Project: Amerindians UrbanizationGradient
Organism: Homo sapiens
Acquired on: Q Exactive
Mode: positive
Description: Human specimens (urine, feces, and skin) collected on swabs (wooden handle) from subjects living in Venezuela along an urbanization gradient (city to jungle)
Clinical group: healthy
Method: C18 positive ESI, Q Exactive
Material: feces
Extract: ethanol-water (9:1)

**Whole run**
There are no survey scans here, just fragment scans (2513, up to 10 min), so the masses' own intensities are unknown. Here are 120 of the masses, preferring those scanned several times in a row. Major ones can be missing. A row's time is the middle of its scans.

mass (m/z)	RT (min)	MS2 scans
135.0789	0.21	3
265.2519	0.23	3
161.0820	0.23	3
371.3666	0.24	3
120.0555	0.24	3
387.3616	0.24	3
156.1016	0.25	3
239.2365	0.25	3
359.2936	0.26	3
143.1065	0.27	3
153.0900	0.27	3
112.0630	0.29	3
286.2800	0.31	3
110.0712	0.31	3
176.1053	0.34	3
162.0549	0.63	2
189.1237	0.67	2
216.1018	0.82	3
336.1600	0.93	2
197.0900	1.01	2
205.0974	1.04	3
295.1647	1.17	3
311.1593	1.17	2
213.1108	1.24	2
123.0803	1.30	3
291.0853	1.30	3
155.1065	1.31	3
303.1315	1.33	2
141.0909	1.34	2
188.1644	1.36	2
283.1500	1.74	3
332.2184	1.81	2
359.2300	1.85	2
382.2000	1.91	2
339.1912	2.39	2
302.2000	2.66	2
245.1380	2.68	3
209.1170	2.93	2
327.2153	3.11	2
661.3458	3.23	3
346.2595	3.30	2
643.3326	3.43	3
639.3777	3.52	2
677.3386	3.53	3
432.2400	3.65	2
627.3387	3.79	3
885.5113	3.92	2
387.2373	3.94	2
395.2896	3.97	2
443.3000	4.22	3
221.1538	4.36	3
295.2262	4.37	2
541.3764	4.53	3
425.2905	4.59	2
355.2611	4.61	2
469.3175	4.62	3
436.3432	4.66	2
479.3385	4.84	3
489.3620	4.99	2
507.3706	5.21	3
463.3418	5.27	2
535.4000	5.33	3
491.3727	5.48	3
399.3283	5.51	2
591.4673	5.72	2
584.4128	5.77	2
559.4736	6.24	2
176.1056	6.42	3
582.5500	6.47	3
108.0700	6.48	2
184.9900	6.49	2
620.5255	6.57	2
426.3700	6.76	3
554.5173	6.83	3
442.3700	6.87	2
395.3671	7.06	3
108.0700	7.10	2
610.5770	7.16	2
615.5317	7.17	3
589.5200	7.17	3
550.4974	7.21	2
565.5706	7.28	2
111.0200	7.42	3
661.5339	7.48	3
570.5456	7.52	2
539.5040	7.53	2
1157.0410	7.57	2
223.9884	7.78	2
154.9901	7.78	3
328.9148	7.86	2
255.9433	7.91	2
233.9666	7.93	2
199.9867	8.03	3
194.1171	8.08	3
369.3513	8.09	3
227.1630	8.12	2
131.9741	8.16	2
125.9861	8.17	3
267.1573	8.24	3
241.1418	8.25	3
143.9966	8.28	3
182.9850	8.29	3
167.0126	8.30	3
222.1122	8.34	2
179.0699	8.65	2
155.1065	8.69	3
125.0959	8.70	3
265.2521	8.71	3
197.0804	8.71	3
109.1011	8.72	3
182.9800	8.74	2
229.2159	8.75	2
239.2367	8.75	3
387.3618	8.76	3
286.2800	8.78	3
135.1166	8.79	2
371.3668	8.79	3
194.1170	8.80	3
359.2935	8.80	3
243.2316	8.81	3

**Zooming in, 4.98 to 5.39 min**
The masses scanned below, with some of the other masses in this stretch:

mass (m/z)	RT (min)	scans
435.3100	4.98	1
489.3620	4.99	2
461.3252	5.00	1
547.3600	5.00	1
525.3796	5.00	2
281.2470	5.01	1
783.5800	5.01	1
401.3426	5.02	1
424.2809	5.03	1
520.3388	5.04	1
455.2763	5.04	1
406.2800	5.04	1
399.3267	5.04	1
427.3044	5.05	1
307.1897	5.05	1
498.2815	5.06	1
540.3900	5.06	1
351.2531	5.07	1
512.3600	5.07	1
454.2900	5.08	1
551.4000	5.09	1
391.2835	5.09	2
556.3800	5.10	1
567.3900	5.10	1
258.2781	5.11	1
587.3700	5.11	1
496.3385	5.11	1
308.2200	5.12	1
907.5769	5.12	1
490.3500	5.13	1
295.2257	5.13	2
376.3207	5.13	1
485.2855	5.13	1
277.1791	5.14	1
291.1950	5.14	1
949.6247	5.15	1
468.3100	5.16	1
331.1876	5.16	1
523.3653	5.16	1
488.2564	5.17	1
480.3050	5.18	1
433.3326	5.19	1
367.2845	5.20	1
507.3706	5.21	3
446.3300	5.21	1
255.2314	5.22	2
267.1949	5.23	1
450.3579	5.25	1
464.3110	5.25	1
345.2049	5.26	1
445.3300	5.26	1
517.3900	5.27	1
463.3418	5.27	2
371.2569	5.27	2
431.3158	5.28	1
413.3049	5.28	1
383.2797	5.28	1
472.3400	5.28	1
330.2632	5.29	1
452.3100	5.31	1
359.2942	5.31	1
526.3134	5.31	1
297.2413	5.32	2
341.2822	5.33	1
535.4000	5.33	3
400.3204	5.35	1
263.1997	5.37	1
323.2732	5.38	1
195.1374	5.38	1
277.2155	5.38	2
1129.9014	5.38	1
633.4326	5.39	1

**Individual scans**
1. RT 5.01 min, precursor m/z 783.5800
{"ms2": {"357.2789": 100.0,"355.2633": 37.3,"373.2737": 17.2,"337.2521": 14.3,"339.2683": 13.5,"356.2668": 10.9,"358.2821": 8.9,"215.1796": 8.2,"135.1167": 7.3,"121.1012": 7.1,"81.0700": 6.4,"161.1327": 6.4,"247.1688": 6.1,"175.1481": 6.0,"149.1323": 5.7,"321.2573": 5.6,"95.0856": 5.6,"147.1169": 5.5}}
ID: [M+H]+ of C48H78O8; a weak lead is CC(CCC(=O)O)C1CCC2C3C(O)CC4CC(OC(=O)CCC(C)C5CCC6C7C(O)CC8CC(O)CCC8(C)C7CC(O)C56C)CCC4(C)C3CCC12C or something close to it. Confidence 0.51.
Ranked candidates for C48H78O8 [M+H]+: 0.38 CC(CCC(=O)O)C1CCC2C3C(O)CC4CC(OC(=O)CCC(C)C5CCC6C7C(O)CC8CC(O)CCC8(C)C7CC(O)C56C)CCC4(C)C3CCC12C; 0.10 CC(CCC(=O)OC1CCC2(C)C(C1)CC(O)C1C2CC(O)C2(C)C(C(C)CCC(=O)O)CCC12)C1CCC2C3CCC4CC(O)CCC4(C)C3CC(O)C12C; 0.07 CC(CCC(=O)OC1CCC2(C)C(C1)CC(O)C1C2CC(O)C2(C)C(C(C)CCC(=O)O)CCC12)C1CCC2C3C(O)CC4CC(O)CCC4(C)C3CCC12C; 0.45 not listed
Peaks: 81.0700 C6H9+; 95.0856 C7H11+; 147.1169 C11H15+; 149.1323 C11H17+; 161.1327 C12H17+; 175.1481 C13H19+; 215.1796 C16H23+; 247.1688 C16H23O2+; 321.2573 C24H33+; 337.2521 C24H33O+; 339.2683 C24H35O+; 355.2633 C24H35O2+; 357.2789 C24H37O2+; 373.2737 C24H37O3+

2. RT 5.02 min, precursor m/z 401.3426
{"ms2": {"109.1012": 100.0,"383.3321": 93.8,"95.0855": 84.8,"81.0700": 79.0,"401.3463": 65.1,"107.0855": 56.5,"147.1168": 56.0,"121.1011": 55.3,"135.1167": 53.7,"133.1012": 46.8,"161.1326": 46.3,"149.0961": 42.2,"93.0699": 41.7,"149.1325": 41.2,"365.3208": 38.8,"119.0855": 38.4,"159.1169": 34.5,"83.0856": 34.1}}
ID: C27H44O2, [M+H]+: 24-oxocholesterol (LMST01010133) or an isomer (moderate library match). CC(C)C(=O)CCC(C)C1CCC2C3CC=C4CC(O)CCC4(C)C3CCC12C. Class: Lipids and lipid-like molecules / Steroids and steroid derivatives.
Peaks: 81.0700 C6H9+; 93.0699 C7H9+; 95.0855 C7H11+; 107.0855 C8H11+; 109.1012 C8H13+; 119.0855 C9H11+; 147.1168 C11H15+; 149.1325 C11H17+; 159.1169 C12H15+; 161.1326 C12H17+; 365.3208 C27H41+ loss of 2 H2O; 383.3321 C27H43O+ loss of H2O

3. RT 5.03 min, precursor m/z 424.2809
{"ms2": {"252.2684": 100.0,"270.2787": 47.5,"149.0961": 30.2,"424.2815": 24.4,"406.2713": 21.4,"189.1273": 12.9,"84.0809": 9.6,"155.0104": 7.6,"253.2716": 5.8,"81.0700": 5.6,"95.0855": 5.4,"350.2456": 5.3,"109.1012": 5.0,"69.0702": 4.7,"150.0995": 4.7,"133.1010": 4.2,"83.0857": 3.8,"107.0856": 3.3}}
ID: Probably LPE O-15:1, C20H42NO6P, as [M+H]+. Confidence 0.71.
Peaks: 69.0702 C5H9+; 81.0700 C6H9+; 84.0809 C5H10N+; 95.0855 C7H11+; 109.1012 C8H13+; 149.0961 C10H13O+; 155.0104 C3H8O5P+; 189.1273 C13H17O+; 252.2684 C17H34N+ loss of C3H9O6P; 270.2787 C17H36NO+ loss of C3H7O5P; 350.2456 C17H37NO4P+ loss of C3H6O2; 406.2713 C20H41NO5P+ loss of H2O; 424.2815 precursor

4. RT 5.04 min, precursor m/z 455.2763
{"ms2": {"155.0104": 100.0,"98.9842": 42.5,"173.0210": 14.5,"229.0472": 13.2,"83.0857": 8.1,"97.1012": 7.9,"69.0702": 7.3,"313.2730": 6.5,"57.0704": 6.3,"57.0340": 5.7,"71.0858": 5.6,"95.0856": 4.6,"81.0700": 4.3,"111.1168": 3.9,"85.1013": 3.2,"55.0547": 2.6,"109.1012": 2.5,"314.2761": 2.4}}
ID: A weak lead: LPG O-15:1, C21H43O8P, [M+H]+. Confidence 0.50.
Peaks: 57.0340 C3H5O+; 57.0704 C4H9+; 69.0702 C5H9+; 71.0858 C5H11+; 81.0700 C6H9+; 83.0857 C6H11+; 95.0856 C7H11+; 97.1012 C7H13+; 98.9842 H4O4P+; 155.0104 C3H8O5P+; 173.0210 C3H10O6P+; 229.0472 C6H14O7P+; 313.2730 C19H37O3+ loss of C2H7O5P

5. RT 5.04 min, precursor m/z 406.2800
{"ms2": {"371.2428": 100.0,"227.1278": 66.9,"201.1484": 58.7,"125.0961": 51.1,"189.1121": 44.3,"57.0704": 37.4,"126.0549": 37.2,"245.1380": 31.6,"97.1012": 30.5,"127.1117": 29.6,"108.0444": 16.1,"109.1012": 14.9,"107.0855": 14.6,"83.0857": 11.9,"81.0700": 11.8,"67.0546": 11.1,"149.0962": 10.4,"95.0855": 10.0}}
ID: Composition C20H40NO7+; not identified further. Confidence 1.00. Likely class: Glycerolipids.
Peaks: 57.0704 C4H9+; 67.0546 C5H7+; 81.0700 C6H9+; 83.0857 C6H11+; 95.0855 C7H11+; 97.1012 C7H13+; 107.0855 C8H11+; 109.1012 C8H13+; 125.0961 C8H13O+; 127.1117 C8H15O+; 149.0962 C10H13O+; 189.1121 C9H17O4+; 201.1484 C11H21O3+; 245.1380 C12H21O5+ loss of C8H19NO2; 371.2428 C20H35O6+ loss of H2O + NH3

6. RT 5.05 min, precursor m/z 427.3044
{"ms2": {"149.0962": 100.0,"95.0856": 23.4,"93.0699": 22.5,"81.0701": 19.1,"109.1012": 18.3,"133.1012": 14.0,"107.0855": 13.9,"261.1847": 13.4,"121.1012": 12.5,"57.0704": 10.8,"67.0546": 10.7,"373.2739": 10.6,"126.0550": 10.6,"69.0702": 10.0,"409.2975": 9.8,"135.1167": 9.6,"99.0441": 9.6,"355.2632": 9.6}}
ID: Best ion formula, uncertain: C24H43O6+. This ion alone may not settle the call. Confidence 0.85.
Peaks: 57.0704 C4H9+; 67.0546 C5H7+; 69.0702 C5H9+; 81.0701 C6H9+; 93.0699 C7H9+; 95.0856 C7H11+; 99.0441 C5H7O2+; 107.0855 C8H11+; 109.1012 C8H13+; 149.0962 C10H13O+; 355.2632 C24H35O2+; 373.2739 C24H37O3+ loss of 3 H2O; 409.2975 C24H41O5+ loss of H2O

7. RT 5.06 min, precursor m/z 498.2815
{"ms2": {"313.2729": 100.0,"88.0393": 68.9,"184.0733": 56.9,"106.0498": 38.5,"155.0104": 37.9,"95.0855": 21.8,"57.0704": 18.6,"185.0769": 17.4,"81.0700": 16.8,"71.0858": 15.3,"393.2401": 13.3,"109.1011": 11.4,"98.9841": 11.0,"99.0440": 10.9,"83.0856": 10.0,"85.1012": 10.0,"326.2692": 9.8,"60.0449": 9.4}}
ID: Probably LPS 16:0, C22H44NO9P, as [M+H]+. Confidence 0.86.
Peaks: 57.0704 C4H9+; 60.0449 C2H6NO+; 71.0858 C5H11+; 81.0700 C6H9+; 83.0856 C6H11+; 85.1012 C6H13+; 88.0393 C3H6NO2+; 95.0855 C7H11+; 98.9841 H4O4P+; 99.0440 C5H7O2+; 106.0498 C3H8NO3+; 109.1011 C8H13+; 155.0104 C3H8O5P+; 184.0733 C5H15NO4P+; 313.2729 C19H37O3+ loss of C3H8NO6P; 326.2692 C19H36NO3+ loss of C3H9O6P; 393.2401 C19H38O6P+ loss of C3H7NO3

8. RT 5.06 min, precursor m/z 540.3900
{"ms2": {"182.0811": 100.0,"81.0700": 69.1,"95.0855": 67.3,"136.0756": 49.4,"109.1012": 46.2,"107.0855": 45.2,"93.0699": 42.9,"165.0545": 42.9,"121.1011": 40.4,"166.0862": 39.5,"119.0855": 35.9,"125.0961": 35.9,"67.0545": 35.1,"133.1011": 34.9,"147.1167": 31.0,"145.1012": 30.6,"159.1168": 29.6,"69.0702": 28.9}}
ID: Best ion formula, uncertain: C30H54NO7+. A better scan would help confirm this. Confidence 0.89.
Peaks: 67.0545 C5H7+; 69.0702 C5H9+; 81.0700 C6H9+; 93.0699 C7H9+; 95.0855 C7H11+; 107.0855 C8H11+; 109.1012 C8H13+; 119.0855 C9H11+; 125.0961 C8H13O+; 145.1012 C11H13+; 147.1167 C11H15+; 159.1168 C12H15+; 165.0545 C9H9O3+; 166.0862 C9H12NO2+; 182.0811 C9H12NO3+

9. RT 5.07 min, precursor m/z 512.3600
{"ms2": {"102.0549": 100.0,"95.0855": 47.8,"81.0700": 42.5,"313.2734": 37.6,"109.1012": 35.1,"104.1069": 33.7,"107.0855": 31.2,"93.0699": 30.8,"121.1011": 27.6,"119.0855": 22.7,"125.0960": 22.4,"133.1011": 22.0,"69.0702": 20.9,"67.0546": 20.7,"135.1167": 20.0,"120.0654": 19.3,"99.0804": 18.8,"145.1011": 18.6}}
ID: Best ion formula, uncertain: C28H50NO7+. A better scan would help confirm this. Confidence 0.62.
Peaks: 67.0546 C5H7+; 69.0702 C5H9+; 81.0700 C6H9+; 93.0699 C7H9+; 95.0855 C7H11+; 99.0804 C6H11O+; 107.0855 C8H11+; 109.1012 C8H13+; 119.0855 C9H11+; 125.0960 C8H13O+; 145.1011 C11H13+; 313.2734 C19H37O3+ loss of C9H13NO4

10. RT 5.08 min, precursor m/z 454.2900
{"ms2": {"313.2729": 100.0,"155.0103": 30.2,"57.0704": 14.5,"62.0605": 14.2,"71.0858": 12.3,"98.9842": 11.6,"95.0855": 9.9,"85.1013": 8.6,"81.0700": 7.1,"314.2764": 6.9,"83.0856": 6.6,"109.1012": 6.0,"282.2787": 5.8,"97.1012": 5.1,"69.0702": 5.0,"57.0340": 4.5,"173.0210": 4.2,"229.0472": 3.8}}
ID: lysophosphatidylethanolamine; LPE 16:0; C21H44NO7P; [M+H]+. Branching and the place of the chain on the backbone are not determined.
Peaks: 57.0340 C3H5O+; 57.0704 C4H9+; 62.0605 C2H8NO+; 69.0702 C5H9+; 71.0858 C5H11+; 81.0700 C6H9+; 83.0856 C6H11+; 85.1013 C6H13+; 95.0855 C7H11+; 97.1012 C7H13+; 98.9842 H4O4P+; 109.1012 C8H13+; 155.0103 C3H8O5P+; 173.0210 C3H10O6P+; 282.2787 C18H36NO+ loss of C3H9O6P; 313.2729 C19H37O3+ loss of C2H8NO4P

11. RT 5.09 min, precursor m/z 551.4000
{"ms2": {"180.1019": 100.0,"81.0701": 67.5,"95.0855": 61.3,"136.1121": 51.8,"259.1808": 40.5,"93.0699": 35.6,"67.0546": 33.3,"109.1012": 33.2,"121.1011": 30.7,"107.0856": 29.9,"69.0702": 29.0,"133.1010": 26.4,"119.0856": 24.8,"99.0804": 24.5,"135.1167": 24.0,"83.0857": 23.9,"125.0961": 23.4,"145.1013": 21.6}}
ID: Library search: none. No confident formula. Fragments with one fitting formula: 145.1013 C11H13+, 136.1121 C9H14N+, 119.0856 C9H11+, 109.1012 C8H13+, 107.0856 C8H11+, 95.0855 C7H11+, 93.0699 C7H9+, 83.0857 C6H11+, 81.0701 C6H9+, 69.0702 C5H9+, 67.0546 C5H7+.

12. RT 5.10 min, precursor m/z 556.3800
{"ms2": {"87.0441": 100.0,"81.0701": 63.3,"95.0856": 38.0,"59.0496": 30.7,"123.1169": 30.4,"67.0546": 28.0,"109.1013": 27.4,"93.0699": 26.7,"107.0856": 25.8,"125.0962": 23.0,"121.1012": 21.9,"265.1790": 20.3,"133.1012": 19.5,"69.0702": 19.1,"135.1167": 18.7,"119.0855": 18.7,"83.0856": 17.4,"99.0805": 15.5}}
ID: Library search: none. Candidate ion formulas, none certain: C37H50NO3+ 0.15. Fragments with one fitting formula: 123.1169 C9H15+, 119.0855 C9H11+, 109.1013 C8H13+, 107.0856 C8H11+, 95.0856 C7H11+, 93.0699 C7H9+, 87.0441 C4H7O2+, 83.0856 C6H11+, 81.0701 C6H9+, 69.0702 C5H9+, 67.0546 C5H7+, 59.0496 C3H7O+.

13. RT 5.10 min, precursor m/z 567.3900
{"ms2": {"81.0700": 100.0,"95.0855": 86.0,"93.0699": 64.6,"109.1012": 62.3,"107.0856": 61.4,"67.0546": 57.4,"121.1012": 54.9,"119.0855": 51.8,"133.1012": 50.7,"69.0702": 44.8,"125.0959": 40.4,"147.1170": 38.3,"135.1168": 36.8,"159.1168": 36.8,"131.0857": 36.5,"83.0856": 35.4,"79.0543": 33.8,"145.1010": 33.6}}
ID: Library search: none. Candidate ion formulas, none certain: C32H55O8+ 0.44. Fragments with one fitting formula: 159.1168 C12H15+, 147.1170 C11H15+, 145.1010 C11H13+, 131.0857 C10H11+, 119.0855 C9H11+, 109.1012 C8H13+, 107.0856 C8H11+, 95.0855 C7H11+, 93.0699 C7H9+, 83.0856 C6H11+, 81.0700 C6H9+, 79.0543 C6H7+, 69.0702 C5H9+, 67.0546 C5H7+.

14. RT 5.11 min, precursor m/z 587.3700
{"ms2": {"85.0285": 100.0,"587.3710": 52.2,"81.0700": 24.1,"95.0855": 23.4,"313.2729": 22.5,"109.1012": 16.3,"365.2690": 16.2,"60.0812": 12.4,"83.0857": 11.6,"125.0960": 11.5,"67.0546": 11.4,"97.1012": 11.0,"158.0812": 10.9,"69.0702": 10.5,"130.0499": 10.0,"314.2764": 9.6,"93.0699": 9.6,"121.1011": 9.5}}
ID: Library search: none. Candidate ion formulas, none certain: C33H51N2O7+ 0.09. Fragments with one fitting formula: 130.0499 C5H8NO3+, 109.1012 C8H13+, 97.1012 C7H13+, 95.0855 C7H11+, 93.0699 C7H9+, 85.0285 C4H5O2+, 83.0857 C6H11+, 81.0700 C6H9+, 69.0702 C5H9+, 67.0546 C5H7+, 60.0812 C3H10N+. Commonly read as 85.0285 (the acylcarnitine marker), though other structures fit.

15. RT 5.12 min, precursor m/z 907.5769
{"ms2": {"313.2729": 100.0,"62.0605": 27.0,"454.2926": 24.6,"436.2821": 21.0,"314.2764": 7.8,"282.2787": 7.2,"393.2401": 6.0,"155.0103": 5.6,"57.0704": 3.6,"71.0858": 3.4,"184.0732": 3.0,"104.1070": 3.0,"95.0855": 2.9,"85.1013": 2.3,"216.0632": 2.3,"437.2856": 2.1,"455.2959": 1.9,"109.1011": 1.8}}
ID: Appears at about the same time as scan 10, and the two masses fit one molecule, C21H44NO7P, as [M+H]+ there and [2M+H]+ here. That would make the ion C42H89N2O14P2+.
Peaks: 62.0605 C2H8NO+; 155.0103 C3H8O5P+; 282.2787 C18H36NO+; 313.2729 C19H37O3+

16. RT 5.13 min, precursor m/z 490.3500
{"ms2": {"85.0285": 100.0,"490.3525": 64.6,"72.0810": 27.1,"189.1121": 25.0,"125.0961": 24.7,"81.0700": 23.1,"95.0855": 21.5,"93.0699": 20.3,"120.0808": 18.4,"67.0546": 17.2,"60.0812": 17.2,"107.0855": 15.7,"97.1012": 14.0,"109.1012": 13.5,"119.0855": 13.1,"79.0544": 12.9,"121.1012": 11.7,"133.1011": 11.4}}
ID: A weak lead: CAR 22:5;O, C29H47NO5, [M+H]+. Confidence 0.79.
Peaks: 60.0812 C3H10N+; 67.0546 C5H7+; 72.0810 C4H10N+; 79.0544 C6H7+; 81.0700 C6H9+; 85.0285 C4H5O2+; 93.0699 C7H9+; 95.0855 C7H11+; 97.1012 C7H13+; 107.0855 C8H11+; 109.1012 C8H13+; 119.0855 C9H11+; 120.0808 C8H10N+; 125.0961 C8H13O+; 189.1121 C9H17O4+; 490.3525 precursor

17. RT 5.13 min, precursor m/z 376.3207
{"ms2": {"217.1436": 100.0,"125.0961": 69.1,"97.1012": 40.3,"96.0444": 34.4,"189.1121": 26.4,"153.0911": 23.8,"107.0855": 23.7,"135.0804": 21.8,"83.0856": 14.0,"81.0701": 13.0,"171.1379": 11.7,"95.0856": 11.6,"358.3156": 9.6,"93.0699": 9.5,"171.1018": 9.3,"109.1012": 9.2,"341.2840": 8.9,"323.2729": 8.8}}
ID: Composition C24H42NO2+; not identified further. Confidence 0.96. Likely class: Steroids and steroid derivatives. A better scan would help confirm this.
Peaks: 81.0701 C6H9+; 83.0856 C6H11+; 93.0699 C7H9+; 95.0856 C7H11+; 96.0444 C5H6NO+; 97.1012 C7H13+; 107.0855 C8H11+; 109.1012 C8H13+; 125.0961 C8H13O+; 135.0804 C9H11O+; 153.0911 C9H13O2+; 171.1379 C10H19O2+; 323.2729 C24H35+ loss of 2 H2O + NH3; 341.2840 C24H37O+ loss of H2O + NH3

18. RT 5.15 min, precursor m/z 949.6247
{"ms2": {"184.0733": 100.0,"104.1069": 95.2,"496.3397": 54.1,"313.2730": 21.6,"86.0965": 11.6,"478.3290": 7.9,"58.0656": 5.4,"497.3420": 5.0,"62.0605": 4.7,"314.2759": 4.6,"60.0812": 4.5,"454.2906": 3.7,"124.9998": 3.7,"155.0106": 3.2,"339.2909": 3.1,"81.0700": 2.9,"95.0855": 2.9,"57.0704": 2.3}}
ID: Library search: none. No confident formula. Fragments with one fitting formula: 104.1069 C5H14NO+, 86.0965 C5H12N+, 58.0656 C3H8N+. Commonly read as 104.1069 (choline), though other structures fit.

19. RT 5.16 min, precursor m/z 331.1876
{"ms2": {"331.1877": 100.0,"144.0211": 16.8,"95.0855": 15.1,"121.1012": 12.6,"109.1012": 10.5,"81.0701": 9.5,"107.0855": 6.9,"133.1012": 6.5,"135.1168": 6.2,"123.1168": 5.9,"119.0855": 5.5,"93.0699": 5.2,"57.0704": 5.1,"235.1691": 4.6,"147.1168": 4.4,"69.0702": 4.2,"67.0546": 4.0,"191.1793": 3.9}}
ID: Best ion formula, uncertain: C18H28NaO4+. Confidence 0.70.
Peaks: 57.0704 C4H9+; 67.0546 C5H7+; 69.0702 C5H9+; 81.0701 C6H9+; 93.0699 C7H9+; 95.0855 C7H11+; 107.0855 C8H11+; 109.1012 C8H13+; 119.0855 C9H11+; 123.1168 C9H15+; 147.1168 C11H15+ loss of C7H13NaO4; 191.1793 C14H23+ loss of C4H5NaO4; 235.1691 C15H23O2+ loss of C3H5NaO2; 331.1877 precursor

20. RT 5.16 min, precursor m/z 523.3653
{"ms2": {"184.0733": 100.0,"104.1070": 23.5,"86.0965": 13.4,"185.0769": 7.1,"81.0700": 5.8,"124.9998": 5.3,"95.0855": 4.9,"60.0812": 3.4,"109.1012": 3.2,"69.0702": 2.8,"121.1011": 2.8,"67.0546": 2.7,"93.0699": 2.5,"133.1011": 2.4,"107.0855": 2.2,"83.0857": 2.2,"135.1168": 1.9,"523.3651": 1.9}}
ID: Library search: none. No confident formula. Fragments with one fitting formula: 104.1070 C5H14NO+, 86.0965 C5H12N+, 81.0700 C6H9+. Commonly read as 104.1070 (choline), though other structures fit.

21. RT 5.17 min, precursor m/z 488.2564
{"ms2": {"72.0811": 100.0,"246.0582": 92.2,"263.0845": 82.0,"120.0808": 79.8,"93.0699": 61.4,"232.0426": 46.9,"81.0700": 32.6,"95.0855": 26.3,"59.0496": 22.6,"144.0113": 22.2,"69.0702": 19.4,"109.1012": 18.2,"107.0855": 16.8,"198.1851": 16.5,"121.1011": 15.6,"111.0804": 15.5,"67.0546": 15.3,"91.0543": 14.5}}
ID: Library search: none. Candidate ion formulas, none certain: C27H39NO5P+ 0.09. Fragments with one fitting formula: 120.0808 C8H10N+, 109.1012 C8H13+, 107.0855 C8H11+, 95.0855 C7H11+, 93.0699 C7H9+, 91.0543 C7H7+, 81.0700 C6H9+, 72.0811 C4H10N+, 69.0702 C5H9+, 67.0546 C5H7+, 59.0496 C3H7O+. Commonly read as 120.0808 (phenylalanine immonium), though other structures fit.

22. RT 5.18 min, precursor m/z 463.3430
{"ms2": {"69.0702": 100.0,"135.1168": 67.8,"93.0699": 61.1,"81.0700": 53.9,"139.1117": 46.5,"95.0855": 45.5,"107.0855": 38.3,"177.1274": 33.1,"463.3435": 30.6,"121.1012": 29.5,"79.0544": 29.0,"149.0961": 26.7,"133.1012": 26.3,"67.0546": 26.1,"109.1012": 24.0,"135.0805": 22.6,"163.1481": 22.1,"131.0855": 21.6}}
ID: Composition C28H47O5+; not identified further. Confidence 0.95.
Peaks: 67.0546 C5H7+; 69.0702 C5H9+; 79.0544 C6H7+; 81.0700 C6H9+; 93.0699 C7H9+; 95.0855 C7H11+; 107.0855 C8H11+; 109.1012 C8H13+; 131.0855 C10H11+; 135.0805 C9H11O+; 139.1117 C9H15O+; 149.0961 C10H13O+; 163.1481 C12H19+; 177.1274 C12H17O+; 463.3435 precursor

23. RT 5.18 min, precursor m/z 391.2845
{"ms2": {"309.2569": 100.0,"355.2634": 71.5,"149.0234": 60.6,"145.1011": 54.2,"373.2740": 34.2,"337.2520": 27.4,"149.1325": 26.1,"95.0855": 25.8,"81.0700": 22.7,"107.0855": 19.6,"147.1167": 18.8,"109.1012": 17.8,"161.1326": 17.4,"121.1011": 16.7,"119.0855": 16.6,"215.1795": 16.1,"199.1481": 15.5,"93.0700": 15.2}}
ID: C24H38O4, seen as [M+H]+. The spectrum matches 12-Ketolithocholic acid, CC(CCC(=O)O)C1CCC2C3CCC4CC(O)CCC4(C)C3CC(=O)C12C (MSI level 2).
Peaks: 81.0700 C6H9+; 93.0700 C7H9+; 95.0855 C7H11+; 107.0855 C8H11+; 109.1012 C8H13+; 119.0855 C9H11+; 145.1011 C11H13+; 147.1167 C11H15+; 149.1325 C11H17+; 161.1326 C12H17+; 199.1481 C15H19+ loss of C9H20O4; 215.1795 C16H23+ loss of C8H16O4; 309.2569 C23H33+; 337.2520 C24H33O+ loss of 3 H2O; 355.2634 C24H35O2+ loss of 2 H2O; 373.2740 C24H37O3+ loss of H2O

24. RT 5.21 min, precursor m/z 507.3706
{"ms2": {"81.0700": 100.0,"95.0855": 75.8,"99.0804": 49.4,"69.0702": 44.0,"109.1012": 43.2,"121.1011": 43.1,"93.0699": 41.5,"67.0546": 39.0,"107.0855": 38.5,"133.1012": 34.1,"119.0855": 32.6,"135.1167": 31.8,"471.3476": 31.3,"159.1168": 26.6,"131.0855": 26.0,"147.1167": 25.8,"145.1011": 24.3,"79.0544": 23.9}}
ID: Composition C30H51O6+; not identified further. Confidence 1.00.
Peaks: 67.0546 C5H7+; 69.0702 C5H9+; 79.0544 C6H7+; 81.0700 C6H9+; 93.0699 C7H9+; 95.0855 C7H11+; 99.0804 C6H11O+; 107.0855 C8H11+; 109.1012 C8H13+; 119.0855 C9H11+; 131.0855 C10H11+; 145.1011 C11H13+; 147.1167 C11H15+; 159.1168 C12H15+; 471.3476 C30H47O4+ loss of 2 H2O

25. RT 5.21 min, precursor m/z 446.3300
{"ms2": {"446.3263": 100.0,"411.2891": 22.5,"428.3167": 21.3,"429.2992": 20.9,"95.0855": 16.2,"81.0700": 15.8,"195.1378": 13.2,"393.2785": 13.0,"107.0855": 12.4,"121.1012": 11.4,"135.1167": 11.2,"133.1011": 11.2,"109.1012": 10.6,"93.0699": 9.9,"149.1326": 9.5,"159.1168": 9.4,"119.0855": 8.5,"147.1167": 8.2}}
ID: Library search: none. No confident formula. Fragments with one fitting formula: 159.1168 C12H15+, 149.1326 C11H17+, 147.1167 C11H15+, 119.0855 C9H11+, 109.1012 C8H13+, 107.0855 C8H11+, 95.0855 C7H11+, 93.0699 C7H9+, 81.0700 C6H9+.

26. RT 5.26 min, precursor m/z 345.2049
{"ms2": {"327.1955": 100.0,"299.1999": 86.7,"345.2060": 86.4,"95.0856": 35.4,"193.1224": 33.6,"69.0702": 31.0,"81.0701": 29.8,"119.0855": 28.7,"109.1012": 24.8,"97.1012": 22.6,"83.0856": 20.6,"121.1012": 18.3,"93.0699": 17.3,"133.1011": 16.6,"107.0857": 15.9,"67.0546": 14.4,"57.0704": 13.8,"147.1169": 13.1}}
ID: [M+H]+ of C21H28O4; probably 11-Nor-9-carboxy-.DELTA.9-THC, CCCCCc1cc(O)c2c(c1)OC(C)(C)C1CCC(C(=O)O)=CC21 or a near isomer. Confidence 0.77.
Ranked candidates for C21H28O4 [M+H]+: 0.43 11-Nor-9-carboxy-.DELTA.9-THC, CCCCCc1cc(O)c2c(c1)OC(C)(C)C1CCC(C(=O)O)=CC21; 0.05 C=C(C)C1CCC(C(=O)O)=CC1c1c(O)cc(CCCCC)cc1O; 0.52 not listed
Peaks: 57.0704 C4H9+; 67.0546 C5H7+; 69.0702 C5H9+; 81.0701 C6H9+; 83.0856 C6H11+; 93.0699 C7H9+; 95.0856 C7H11+; 97.1012 C7H13+; 107.0857 C8H11+; 109.1012 C8H13+; 119.0855 C9H11+; 147.1169 C11H15+ loss of C10H14O4; 193.1224 C12H17O2+ loss of C9H12O2; 299.1999 C20H27O2+ loss of CH2O2; 327.1955 C21H27O3+ loss of H2O; 345.2060 precursor

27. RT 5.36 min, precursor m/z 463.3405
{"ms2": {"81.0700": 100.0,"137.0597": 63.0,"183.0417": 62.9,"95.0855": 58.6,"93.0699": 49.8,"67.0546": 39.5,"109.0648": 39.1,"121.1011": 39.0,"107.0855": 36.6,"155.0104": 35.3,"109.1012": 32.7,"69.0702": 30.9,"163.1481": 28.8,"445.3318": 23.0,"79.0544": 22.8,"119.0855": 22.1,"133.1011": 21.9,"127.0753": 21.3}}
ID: Composition C28H47O5+; not identified further. Confidence 0.95.
Peaks: 67.0546 C5H7+; 69.0702 C5H9+; 79.0544 C6H7+; 81.0700 C6H9+; 93.0699 C7H9+; 95.0855 C7H11+; 107.0855 C8H11+; 109.0648 C7H9O+; 109.1012 C8H13+; 119.0855 C9H11+; 127.0753 C7H11O2+; 137.0597 C8H9O2+; 163.1481 C12H19+; 445.3318 C28H45O4+ loss of H2O

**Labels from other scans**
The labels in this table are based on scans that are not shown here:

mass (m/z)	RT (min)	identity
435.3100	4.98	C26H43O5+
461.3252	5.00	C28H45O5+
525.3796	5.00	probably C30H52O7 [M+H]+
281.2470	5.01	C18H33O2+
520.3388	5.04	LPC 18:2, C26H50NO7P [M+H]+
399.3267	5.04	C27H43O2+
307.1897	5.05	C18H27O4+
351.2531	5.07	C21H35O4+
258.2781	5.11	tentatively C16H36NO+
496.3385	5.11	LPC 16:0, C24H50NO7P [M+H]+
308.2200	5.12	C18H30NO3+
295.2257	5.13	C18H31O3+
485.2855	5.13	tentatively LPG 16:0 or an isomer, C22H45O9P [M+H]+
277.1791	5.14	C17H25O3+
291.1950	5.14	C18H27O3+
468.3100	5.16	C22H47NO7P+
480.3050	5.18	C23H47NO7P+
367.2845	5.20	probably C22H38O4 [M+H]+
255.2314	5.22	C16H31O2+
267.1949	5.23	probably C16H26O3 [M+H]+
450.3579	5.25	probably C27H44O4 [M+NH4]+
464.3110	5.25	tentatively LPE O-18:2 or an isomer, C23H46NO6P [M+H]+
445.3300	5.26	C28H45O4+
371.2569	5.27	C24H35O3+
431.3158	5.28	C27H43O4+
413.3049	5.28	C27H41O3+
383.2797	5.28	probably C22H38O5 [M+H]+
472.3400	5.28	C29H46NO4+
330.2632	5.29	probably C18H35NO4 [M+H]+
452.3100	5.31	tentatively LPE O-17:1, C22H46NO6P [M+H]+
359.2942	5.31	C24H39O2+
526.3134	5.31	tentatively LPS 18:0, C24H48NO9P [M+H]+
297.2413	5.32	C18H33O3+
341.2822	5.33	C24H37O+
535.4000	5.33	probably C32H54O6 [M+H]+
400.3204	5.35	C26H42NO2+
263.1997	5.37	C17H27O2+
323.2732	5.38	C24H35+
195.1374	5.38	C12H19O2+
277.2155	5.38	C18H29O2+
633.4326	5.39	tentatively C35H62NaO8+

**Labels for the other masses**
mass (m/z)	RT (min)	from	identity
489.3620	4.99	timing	probably [M+H-2H2O]+ of the molecule that gives 525.3796 (C30H52O7)
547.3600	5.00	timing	probably [M+Na]+ of the molecule that gives 525.3796 (C30H52O7)
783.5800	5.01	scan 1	tentatively CC(CCC(=O)O)C1CCC2C3C(O)CC4CC(OC(=O)CCC(C)C5CCC6C7C(O)CC8CC(O)CCC8(C)C7CC(O)C56C)CCC4(C)C3CCC12C or an isomer, C48H78O8 [M+H]+
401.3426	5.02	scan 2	tentatively 24-oxocholesterol (LMST01010133) or an isomer, C27H44O2 [M+H]+
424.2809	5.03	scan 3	likely LPE O-15:1, C20H42NO6P [M+H]+
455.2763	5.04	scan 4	tentatively LPG O-15:1, C21H43O8P [M+H]+
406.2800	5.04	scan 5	C20H40NO7+
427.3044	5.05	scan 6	tentatively C24H43O6+
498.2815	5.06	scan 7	likely LPS 16:0, C22H44NO9P [M+H]+
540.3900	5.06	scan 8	tentatively C30H54NO7+
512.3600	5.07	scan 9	tentatively C28H50NO7+
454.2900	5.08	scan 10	LPE 16:0, C21H44NO7P [M+H]+
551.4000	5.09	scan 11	unassigned
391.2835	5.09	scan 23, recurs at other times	putatively 12-Ketolithocholic acid, C24H38O4 [M+H]+ (perhaps background, or a peak's tail)
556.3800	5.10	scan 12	unassigned
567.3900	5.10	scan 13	unassigned
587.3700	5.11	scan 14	unassigned
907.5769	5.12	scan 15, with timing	probably [2M+H]+ of the molecule that gives 454.2900 (LPE 16:0)
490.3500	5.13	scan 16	tentatively CAR 22:5;O, C29H47NO5 [M+H]+
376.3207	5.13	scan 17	probably C24H42NO2+
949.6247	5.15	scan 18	unassigned
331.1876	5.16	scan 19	tentatively C18H28NaO4+
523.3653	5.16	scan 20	unassigned
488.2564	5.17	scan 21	unassigned
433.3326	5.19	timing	probably [M+H]+ of the molecule that gives 450.3579 (C27H44O4)
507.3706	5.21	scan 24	C30H51O6+
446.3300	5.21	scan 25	unassigned
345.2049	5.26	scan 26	likely 11-Nor-9-carboxy-.DELTA.9-THC or an isomer, C21H28O4 [M+H]+
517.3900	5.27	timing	probably [M+H-H2O]+ of the molecule that gives 535.4000 (C32H54O6)
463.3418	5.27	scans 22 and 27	C28H47O5+
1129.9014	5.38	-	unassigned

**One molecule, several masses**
- At 5.00 min, 3 masses probably come from one molecule, C30H52O7: 525.3796 [M+H]+, 547.3600 [M+Na]+ and 489.3620 [M+H-2H2O]+.
- At 5.08 min, 2 masses probably come from one molecule, LPE 16:0 (C21H44NO7P): 454.2900 [M+H]+ and 907.5769 [2M+H]+.
- At 5.25 min, 2 masses probably come from one molecule, C27H44O4: 450.3579 [M+NH4]+ and 433.3326 [M+H]+.
- At 5.33 min, 2 masses probably come from one molecule, C32H54O6: 535.4000 [M+H]+ and 517.3900 [M+H-H2O]+.